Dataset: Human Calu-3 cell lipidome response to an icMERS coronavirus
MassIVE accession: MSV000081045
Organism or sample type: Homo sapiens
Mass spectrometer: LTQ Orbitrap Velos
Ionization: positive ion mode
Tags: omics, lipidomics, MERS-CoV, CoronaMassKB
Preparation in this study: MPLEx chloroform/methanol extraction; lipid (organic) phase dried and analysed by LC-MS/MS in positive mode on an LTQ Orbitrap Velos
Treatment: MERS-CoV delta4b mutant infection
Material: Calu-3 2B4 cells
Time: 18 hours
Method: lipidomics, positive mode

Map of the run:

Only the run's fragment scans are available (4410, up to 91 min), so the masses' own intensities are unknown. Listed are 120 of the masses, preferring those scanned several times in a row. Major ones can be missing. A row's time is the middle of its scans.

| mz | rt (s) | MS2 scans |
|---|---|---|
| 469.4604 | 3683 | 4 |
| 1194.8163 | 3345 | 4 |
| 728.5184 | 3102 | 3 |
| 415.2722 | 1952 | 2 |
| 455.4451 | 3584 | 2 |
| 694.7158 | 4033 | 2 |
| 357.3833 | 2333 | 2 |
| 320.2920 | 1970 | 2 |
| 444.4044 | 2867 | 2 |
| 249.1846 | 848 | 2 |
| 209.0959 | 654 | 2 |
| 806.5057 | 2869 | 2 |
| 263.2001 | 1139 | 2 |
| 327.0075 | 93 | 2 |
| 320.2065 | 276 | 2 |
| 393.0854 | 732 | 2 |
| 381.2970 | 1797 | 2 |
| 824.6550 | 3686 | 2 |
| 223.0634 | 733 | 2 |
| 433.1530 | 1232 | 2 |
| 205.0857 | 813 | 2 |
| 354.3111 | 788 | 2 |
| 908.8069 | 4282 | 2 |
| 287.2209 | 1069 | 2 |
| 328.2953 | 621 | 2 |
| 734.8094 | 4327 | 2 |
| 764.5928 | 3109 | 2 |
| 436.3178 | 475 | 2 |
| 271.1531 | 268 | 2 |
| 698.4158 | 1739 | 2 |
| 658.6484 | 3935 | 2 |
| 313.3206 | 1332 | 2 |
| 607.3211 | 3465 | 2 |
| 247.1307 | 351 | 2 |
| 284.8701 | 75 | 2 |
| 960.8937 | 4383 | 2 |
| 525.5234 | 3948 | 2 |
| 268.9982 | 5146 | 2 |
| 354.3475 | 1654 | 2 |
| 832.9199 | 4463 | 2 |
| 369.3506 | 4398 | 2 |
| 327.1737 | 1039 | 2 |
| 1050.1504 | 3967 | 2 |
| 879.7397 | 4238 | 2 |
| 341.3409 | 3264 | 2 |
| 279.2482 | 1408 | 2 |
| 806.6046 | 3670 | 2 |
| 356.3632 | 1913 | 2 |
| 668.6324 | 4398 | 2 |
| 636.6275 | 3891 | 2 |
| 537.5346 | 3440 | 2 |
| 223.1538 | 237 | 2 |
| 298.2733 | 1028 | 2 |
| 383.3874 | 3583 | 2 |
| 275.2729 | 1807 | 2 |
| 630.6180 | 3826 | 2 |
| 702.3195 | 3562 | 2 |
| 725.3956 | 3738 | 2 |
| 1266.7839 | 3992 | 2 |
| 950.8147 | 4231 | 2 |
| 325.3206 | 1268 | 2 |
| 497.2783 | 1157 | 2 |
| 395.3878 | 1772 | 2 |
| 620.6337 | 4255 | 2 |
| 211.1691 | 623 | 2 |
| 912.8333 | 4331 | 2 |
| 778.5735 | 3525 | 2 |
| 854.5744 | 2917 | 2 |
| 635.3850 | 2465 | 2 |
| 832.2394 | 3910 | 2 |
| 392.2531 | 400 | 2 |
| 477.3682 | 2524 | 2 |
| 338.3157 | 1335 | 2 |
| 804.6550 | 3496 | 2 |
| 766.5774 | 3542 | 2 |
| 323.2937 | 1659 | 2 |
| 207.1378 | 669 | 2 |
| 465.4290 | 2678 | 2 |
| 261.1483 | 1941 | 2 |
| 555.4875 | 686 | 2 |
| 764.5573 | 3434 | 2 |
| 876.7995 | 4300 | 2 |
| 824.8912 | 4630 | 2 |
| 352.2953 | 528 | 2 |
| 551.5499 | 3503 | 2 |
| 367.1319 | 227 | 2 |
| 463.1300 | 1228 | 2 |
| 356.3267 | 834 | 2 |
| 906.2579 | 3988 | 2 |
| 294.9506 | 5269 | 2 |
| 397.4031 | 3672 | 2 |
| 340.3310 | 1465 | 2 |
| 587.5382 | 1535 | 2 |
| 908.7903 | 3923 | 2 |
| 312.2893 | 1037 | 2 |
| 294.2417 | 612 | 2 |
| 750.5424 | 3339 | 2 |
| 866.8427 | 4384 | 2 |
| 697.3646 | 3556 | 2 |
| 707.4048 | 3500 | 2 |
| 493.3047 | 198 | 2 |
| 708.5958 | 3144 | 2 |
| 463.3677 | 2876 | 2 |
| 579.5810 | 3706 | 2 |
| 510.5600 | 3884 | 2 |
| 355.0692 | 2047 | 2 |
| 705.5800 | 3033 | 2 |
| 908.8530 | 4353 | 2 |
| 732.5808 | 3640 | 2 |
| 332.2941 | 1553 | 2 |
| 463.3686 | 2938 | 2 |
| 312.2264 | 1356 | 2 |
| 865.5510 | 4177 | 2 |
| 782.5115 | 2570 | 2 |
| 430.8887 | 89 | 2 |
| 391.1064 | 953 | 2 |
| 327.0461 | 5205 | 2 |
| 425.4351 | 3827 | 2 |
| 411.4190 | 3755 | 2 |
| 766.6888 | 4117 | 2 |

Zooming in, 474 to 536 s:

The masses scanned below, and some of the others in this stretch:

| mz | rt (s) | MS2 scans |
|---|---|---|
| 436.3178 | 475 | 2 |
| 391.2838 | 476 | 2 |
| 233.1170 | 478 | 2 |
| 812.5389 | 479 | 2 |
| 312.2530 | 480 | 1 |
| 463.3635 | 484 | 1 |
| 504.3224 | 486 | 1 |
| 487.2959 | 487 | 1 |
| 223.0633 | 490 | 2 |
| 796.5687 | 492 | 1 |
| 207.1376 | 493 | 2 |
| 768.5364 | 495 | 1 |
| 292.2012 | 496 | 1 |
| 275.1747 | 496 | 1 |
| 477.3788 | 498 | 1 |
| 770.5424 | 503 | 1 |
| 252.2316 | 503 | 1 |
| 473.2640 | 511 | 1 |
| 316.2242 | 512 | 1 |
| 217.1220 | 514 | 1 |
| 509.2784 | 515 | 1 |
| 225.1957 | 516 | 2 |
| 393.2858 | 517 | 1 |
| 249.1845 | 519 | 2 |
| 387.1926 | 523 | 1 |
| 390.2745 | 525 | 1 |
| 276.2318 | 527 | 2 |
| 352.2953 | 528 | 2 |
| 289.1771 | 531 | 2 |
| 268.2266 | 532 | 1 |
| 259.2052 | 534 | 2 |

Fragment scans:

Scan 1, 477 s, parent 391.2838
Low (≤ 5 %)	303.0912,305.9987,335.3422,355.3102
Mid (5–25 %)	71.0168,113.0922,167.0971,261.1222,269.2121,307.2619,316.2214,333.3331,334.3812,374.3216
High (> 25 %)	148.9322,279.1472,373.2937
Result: Tentative composition C24H39O4+. Some main peaks are unassigned, so the spectrum may be mixed.

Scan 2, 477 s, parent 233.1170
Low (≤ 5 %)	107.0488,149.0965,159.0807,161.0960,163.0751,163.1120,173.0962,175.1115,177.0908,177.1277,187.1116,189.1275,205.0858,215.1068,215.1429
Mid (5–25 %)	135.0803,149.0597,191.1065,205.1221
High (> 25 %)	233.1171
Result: The ion is C14H17O3+.
Peak formulas, by exact mass:
233.1171 precursor
215.1068 C14H15O2+ loss of H2O
205.1221 C13H17O2+ loss of CO
205.0858 C12H13O3+ loss of C2H4
191.1065 C12H15O2+ loss of C2H2O
189.1275 C13H17O+ loss of CO2
187.1116 C13H15O+ loss of CH2O2
177.1277 C12H17O+ loss of C2O2
177.0908 C11H13O2+ loss of C3H4O
175.1115 C12H15O+ loss of C2H2O2
173.0962 C12H13O+ loss of C2H4O2
163.1120 C11H15O+ loss of C3H2O2
163.0751 C10H11O2+ loss of C4H6O
161.0960 C11H13O+ loss of C3H4O2
159.0807 C11H11O+ loss of C3H6O2
149.0965 C10H13O+ loss of C4H4O2
149.0597 C9H9O2+ loss of C5H8O
135.0803 C9H11O+ loss of C5H6O2
107.0488 C7H7O+

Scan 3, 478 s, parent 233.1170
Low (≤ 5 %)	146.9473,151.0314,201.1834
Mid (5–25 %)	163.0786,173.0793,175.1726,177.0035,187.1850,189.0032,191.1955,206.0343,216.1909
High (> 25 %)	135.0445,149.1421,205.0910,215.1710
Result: The ion is C14H17O3+. This scan alone may not settle the call. Some main peaks are unassigned, so the spectrum may be mixed.

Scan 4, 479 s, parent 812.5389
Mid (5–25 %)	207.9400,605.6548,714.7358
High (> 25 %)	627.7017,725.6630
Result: Tentative composition C44H79NO10P+. This scan alone may not settle the call. Some main peaks are unassigned, so the spectrum may be mixed.

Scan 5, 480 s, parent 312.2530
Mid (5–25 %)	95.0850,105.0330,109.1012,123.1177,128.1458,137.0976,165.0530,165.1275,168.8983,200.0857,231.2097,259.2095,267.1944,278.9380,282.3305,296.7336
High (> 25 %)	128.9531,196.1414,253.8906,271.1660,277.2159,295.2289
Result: The ion is C18H34NO3+.

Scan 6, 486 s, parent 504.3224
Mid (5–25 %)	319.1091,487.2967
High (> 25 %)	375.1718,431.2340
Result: Tentative composition C29H47NO4P+.
Ranked candidates for C29H43O4P [M+NH4]+:
CC(C)(C)c1cc2c(c(C(C)(C)C)c1)OP(=O)(O)Oc1c(cc(C(C)(C)C)cc1C(C)(C)C)C2 (0.47)
other (0.53)
Peak formulas, by exact mass:
487.2967 C29H44O4P+ loss of NH3
431.2340 C25H36O4P+ loss of C4H11N
375.1718 C21H28O4P+
319.1091 C17H20O4P+

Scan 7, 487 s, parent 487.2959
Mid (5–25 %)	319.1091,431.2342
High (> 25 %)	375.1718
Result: [M+H]+ of C29H43O4P; best candidate, uncertain: CC(C)(C)c1cc2c(c(C(C)(C)C)c1)OP(=O)(O)Oc1c(cc(C(C)(C)C)cc1C(C)(C)C)C2. Class: Organic phosphoric acids and derivatives.
Ranked candidates for C29H43O4P [M+H]+:
CC(C)(C)c1cc2c(c(C(C)(C)C)c1)OP(=O)(O)Oc1c(cc(C(C)(C)C)cc1C(C)(C)C)C2 (0.54)
CC(C)(C)c1ccc2c(C(C)(C)C)c1Cc1c(C(C)(C)C)ccc(c1C(C)(C)C)OP(=O)(O)O2 (0.04)
COP1(=O)Oc2c(cc(C(C)(C)C)cc2C(C)(C)C)-c2cc(C(C)(C)C)cc(C(C)(C)C)c2O1 (0.04)
CC(C)(C)c1cc2c(c(C(C)(C)C)c1)Cc1c(cc(C(C)(C)C)cc1C(C)(C)C)OP(=O)(O)O2 (0.04)
other (0.34)
Peak formulas, by exact mass:
431.2342 C25H36O4P+ loss of C4H8
375.1718 C21H28O4P+
319.1091 C17H20O4P+

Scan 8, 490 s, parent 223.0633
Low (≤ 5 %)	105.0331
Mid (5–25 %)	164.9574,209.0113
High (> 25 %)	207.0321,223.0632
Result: Reads as siloxane background ion.

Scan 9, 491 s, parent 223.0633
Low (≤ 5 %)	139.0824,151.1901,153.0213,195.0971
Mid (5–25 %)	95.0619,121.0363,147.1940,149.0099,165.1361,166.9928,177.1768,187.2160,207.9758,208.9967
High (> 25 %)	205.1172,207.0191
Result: Reads as siloxane background ion. This scan alone may not settle the call.

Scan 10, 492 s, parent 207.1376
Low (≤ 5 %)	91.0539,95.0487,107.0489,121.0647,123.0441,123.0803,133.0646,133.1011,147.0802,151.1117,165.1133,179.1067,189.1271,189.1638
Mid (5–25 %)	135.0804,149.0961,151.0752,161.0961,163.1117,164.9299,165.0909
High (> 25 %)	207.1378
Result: Likely formula C13H18O2 ([M+H]+, ion C13H19O2+).
Peak formulas, by exact mass:
207.1378 precursor
189.1271 C13H17O+ loss of H2O
179.1067 C11H15O2+ loss of C2H4
165.0909 C10H13O2+ loss of C3H6
163.1117 C11H15O+ loss of C2H4O
161.0961 C11H13O+ loss of C2H6O
151.1117 C10H15O+ loss of C3H4O
151.0752 C9H11O2+ loss of C4H8
149.0961 C10H13O+ loss of C3H6O
147.0802 C10H11O+ loss of C3H8O
135.0804 C9H11O+ loss of C4H8O
133.1011 C10H13+ loss of C3H6O2
133.0646 C9H9O+ loss of C4H10O
123.0803 C8H11O+ loss of C5H8O
123.0441 C7H7O2+ loss of C6H12
121.0647 C8H9O+ loss of C5H10O
107.0489 C7H7O+
95.0487 C6H7O+
91.0539 C7H7+

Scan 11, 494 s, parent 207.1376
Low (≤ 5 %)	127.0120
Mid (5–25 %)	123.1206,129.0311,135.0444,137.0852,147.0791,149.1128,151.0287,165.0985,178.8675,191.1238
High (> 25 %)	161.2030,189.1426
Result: The ion is C13H19O2+. This scan alone may not settle the call. Some main peaks are unassigned, so the spectrum may be mixed.

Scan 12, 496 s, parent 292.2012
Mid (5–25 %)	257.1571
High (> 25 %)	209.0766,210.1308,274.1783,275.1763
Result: The ion is C16H26N3O2+. This scan alone may not settle the call. Some main peaks are unassigned, so the spectrum may be mixed.

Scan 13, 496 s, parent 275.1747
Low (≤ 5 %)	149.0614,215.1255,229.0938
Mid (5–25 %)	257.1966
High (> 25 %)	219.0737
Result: Tentative composition C16H23N2O2+. This scan alone may not settle the call. Some main peaks are unassigned, so the spectrum may be mixed.

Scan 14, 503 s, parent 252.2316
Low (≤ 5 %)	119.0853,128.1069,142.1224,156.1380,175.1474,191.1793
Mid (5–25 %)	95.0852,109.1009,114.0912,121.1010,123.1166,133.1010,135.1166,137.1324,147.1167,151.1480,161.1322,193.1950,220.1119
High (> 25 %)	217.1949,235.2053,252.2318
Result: The ion is C16H30NO+. Class: Fatty Acyls.
Peak formulas, by exact mass:
252.2318 precursor
235.2053 C16H27O+ loss of NH3
217.1949 C16H25+ loss of H2O + NH3
193.1950 C14H25+ loss of C2H5NO
191.1793 C14H23+ loss of C2H7NO
175.1474 C13H19+
156.1380 C9H18NO+ loss of C7H12
151.1480 C11H19+
142.1224 C8H16NO+
137.1324 C10H17+
135.1166 C10H15+
133.1010 C10H13+
128.1069 C7H14NO+
123.1166 C9H15+
121.1010 C9H13+
119.0853 C9H11+
114.0912 C6H12NO+
109.1009 C8H13+
95.0852 C7H11+

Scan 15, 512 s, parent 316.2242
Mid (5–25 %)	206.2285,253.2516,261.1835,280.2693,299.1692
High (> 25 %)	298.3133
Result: The ion is C18H31NNaO2+. Another ion of the same compound would help confirm this. Some main peaks are unassigned, so the spectrum may be mixed.

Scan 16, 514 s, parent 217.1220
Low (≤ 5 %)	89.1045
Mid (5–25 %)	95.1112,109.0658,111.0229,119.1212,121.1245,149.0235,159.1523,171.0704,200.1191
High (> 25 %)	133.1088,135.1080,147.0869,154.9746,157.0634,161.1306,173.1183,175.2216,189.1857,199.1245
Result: Tentative composition C14H17O2+. This scan alone may not settle the call. Some main peaks are unassigned, so the spectrum may be mixed.

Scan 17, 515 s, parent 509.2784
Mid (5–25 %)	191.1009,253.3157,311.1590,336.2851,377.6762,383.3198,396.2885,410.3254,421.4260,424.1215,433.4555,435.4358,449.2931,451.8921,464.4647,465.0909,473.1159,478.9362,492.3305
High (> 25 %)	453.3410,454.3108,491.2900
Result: The ion is C29H43NaO4P+. Another ion of the same compound would help confirm this.

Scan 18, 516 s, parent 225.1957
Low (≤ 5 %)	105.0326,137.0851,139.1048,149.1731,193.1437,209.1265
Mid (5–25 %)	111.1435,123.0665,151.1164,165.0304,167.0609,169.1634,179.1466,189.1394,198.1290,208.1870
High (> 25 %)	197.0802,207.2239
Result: Unknown.

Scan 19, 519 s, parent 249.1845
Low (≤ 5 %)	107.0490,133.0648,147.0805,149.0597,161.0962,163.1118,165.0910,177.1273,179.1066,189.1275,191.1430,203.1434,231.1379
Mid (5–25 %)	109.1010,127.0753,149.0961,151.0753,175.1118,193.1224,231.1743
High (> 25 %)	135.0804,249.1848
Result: The ion is C16H25O2+.
Peak formulas, by exact mass:
249.1848 precursor
231.1743 C16H23O+ loss of H2O
203.1434 C14H19O+ loss of C2H6O
193.1224 C12H17O2+ loss of C4H8
191.1430 C13H19O+ loss of C3H6O
189.1275 C13H17O+ loss of C3H8O
179.1066 C11H15O2+ loss of C5H10
177.1273 C12H17O+ loss of C4H8O
175.1118 C12H15O+ loss of C4H10O
165.0910 C10H13O2+ loss of C6H12
163.1118 C11H15O+ loss of C5H10O
161.0962 C11H13O+ loss of C5H12O
151.0753 C9H11O2+ loss of C7H14
149.0961 C10H13O+
149.0597 C9H9O2+
147.0805 C10H11O+
135.0804 C9H11O+
133.0648 C9H9O+
127.0753 C7H11O2+
109.1010 C8H13+
107.0490 C7H7O+

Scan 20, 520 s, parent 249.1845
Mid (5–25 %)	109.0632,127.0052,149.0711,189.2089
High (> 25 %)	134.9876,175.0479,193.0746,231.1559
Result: The ion is C16H25O2+. This scan alone may not settle the call. Some main peaks are unassigned, so the spectrum may be mixed.

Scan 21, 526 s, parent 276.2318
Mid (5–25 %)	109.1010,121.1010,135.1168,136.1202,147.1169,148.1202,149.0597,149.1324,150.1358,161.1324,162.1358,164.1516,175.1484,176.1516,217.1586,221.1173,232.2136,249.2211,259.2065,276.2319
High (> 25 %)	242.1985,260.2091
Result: The ion is C18H30NO+. This scan alone may not settle the call. Some main peaks are unassigned, so the spectrum may be mixed.

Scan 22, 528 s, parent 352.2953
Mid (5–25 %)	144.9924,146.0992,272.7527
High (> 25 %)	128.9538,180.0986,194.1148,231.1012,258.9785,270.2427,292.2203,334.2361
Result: Tentative composition C20H38N3O2+. This scan alone may not settle the call.

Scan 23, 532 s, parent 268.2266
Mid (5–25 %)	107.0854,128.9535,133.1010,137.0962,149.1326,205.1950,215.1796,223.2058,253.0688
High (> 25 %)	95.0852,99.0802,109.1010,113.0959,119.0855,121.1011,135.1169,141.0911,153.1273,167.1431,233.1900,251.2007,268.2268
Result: The ion is C16H30NO2+.
Peak formulas, by exact mass:
268.2268 precursor
251.2007 C16H27O2+ loss of NH3
233.1900 C16H25O+ loss of H2O + NH3
223.2058 C15H27O+ loss of CH3NO
215.1796 C16H23+ loss of 2 H2O + NH3
205.1950 C15H25+ loss of CH5NO2
167.1431 C11H19O+
153.1273 C10H17O+
149.1326 C11H17+
141.0911 C8H13O2+
137.0962 C9H13O+
135.1169 C10H15+
133.1010 C10H13+
121.1011 C9H13+
119.0855 C9H11+
113.0959 C7H13O+
109.1010 C8H13+
107.0854 C8H11+
99.0802 C6H11O+
95.0852 C7H11+

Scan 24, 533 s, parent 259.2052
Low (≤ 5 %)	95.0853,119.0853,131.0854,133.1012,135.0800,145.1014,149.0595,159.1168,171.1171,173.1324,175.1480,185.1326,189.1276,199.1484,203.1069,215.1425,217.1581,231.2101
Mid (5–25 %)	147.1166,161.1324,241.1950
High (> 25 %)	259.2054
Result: The ion is C18H27O+.
Peak formulas, by exact mass:
259.2054 precursor
241.1950 C18H25+ loss of H2O
231.2101 C17H27+ loss of CO
217.1581 C15H21O+ loss of C3H6
215.1425 C15H19O+ loss of C3H8
199.1484 C15H19+ loss of C3H8O
189.1276 C13H17O+ loss of C5H10
185.1326 C14H17+ loss of C4H10O
175.1480 C13H19+ loss of C5H8O
173.1324 C13H17+ loss of C5H10O
171.1171 C13H15+ loss of C5H12O
161.1324 C12H17+ loss of C6H10O
159.1168 C12H15+
147.1166 C11H15+
145.1014 C11H13+
135.0800 C9H11O+
133.1012 C10H13+
131.0854 C10H11+
119.0853 C9H11+
95.0853 C7H11+

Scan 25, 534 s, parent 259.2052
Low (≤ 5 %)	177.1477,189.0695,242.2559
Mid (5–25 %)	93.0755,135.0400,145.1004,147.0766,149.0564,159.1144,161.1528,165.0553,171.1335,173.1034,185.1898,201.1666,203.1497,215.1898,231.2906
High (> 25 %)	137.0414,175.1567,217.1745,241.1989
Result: Tentative composition C18H27O+. Some main peaks are unassigned, so the spectrum may be mixed.

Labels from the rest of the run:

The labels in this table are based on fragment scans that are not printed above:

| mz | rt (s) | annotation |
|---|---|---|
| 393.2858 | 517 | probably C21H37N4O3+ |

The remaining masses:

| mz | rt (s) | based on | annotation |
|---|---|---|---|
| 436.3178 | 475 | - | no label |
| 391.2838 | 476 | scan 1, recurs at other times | tentatively C24H39O4+ (the spectrum may be mixed) (perhaps background, or a peak's tail) |
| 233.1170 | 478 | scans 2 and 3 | C14H17O3+ |
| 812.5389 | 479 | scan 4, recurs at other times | tentatively C44H79NO10P+ (the spectrum may be mixed) (perhaps background, or a peak's tail) |
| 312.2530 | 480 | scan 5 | probably C18H34NO3+ |
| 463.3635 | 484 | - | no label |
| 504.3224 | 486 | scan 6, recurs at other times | tentatively C29H47NO4P+ (perhaps background, or a peak's tail) |
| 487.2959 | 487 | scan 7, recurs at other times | tentatively CC(C)(C)c1cc2c(c(C(C)(C)C)c1)OP(=O)(O)Oc1c(cc(C(C)(C)C)cc1C(C)(C)C)C2, C29H43O4P [M+H]+, usually a lab contaminant (perhaps background, or a peak's tail) |
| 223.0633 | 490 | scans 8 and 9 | probably a siloxane background ion |
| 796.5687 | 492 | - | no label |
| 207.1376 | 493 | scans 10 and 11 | probably C13H18O2 [M+H]+ |
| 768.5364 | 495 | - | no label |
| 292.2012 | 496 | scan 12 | probably C16H26N3O2+ (the spectrum may be mixed) |
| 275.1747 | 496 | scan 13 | tentatively C16H23N2O2+ (the spectrum may be mixed) |
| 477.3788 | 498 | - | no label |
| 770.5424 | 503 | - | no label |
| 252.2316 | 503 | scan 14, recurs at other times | C16H30NO+ (perhaps background, or a peak's tail) |
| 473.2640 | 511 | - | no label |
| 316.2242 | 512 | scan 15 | probably C18H31NNaO2+ (the spectrum may be mixed) |
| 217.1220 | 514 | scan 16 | tentatively C14H17O2+ (the spectrum may be mixed) |
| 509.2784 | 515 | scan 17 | probably C29H43NaO4P+ |
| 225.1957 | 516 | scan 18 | no label |
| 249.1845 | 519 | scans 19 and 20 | C16H25O2+ |
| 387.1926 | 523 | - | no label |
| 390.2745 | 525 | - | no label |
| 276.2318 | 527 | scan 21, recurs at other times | probably C18H30NO+ (the spectrum may be mixed) (perhaps background, or a peak's tail) |
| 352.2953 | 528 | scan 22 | tentatively C20H38N3O2+ |
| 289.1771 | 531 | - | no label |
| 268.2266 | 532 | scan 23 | C16H30NO2+ |
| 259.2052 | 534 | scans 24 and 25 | C18H27O+ |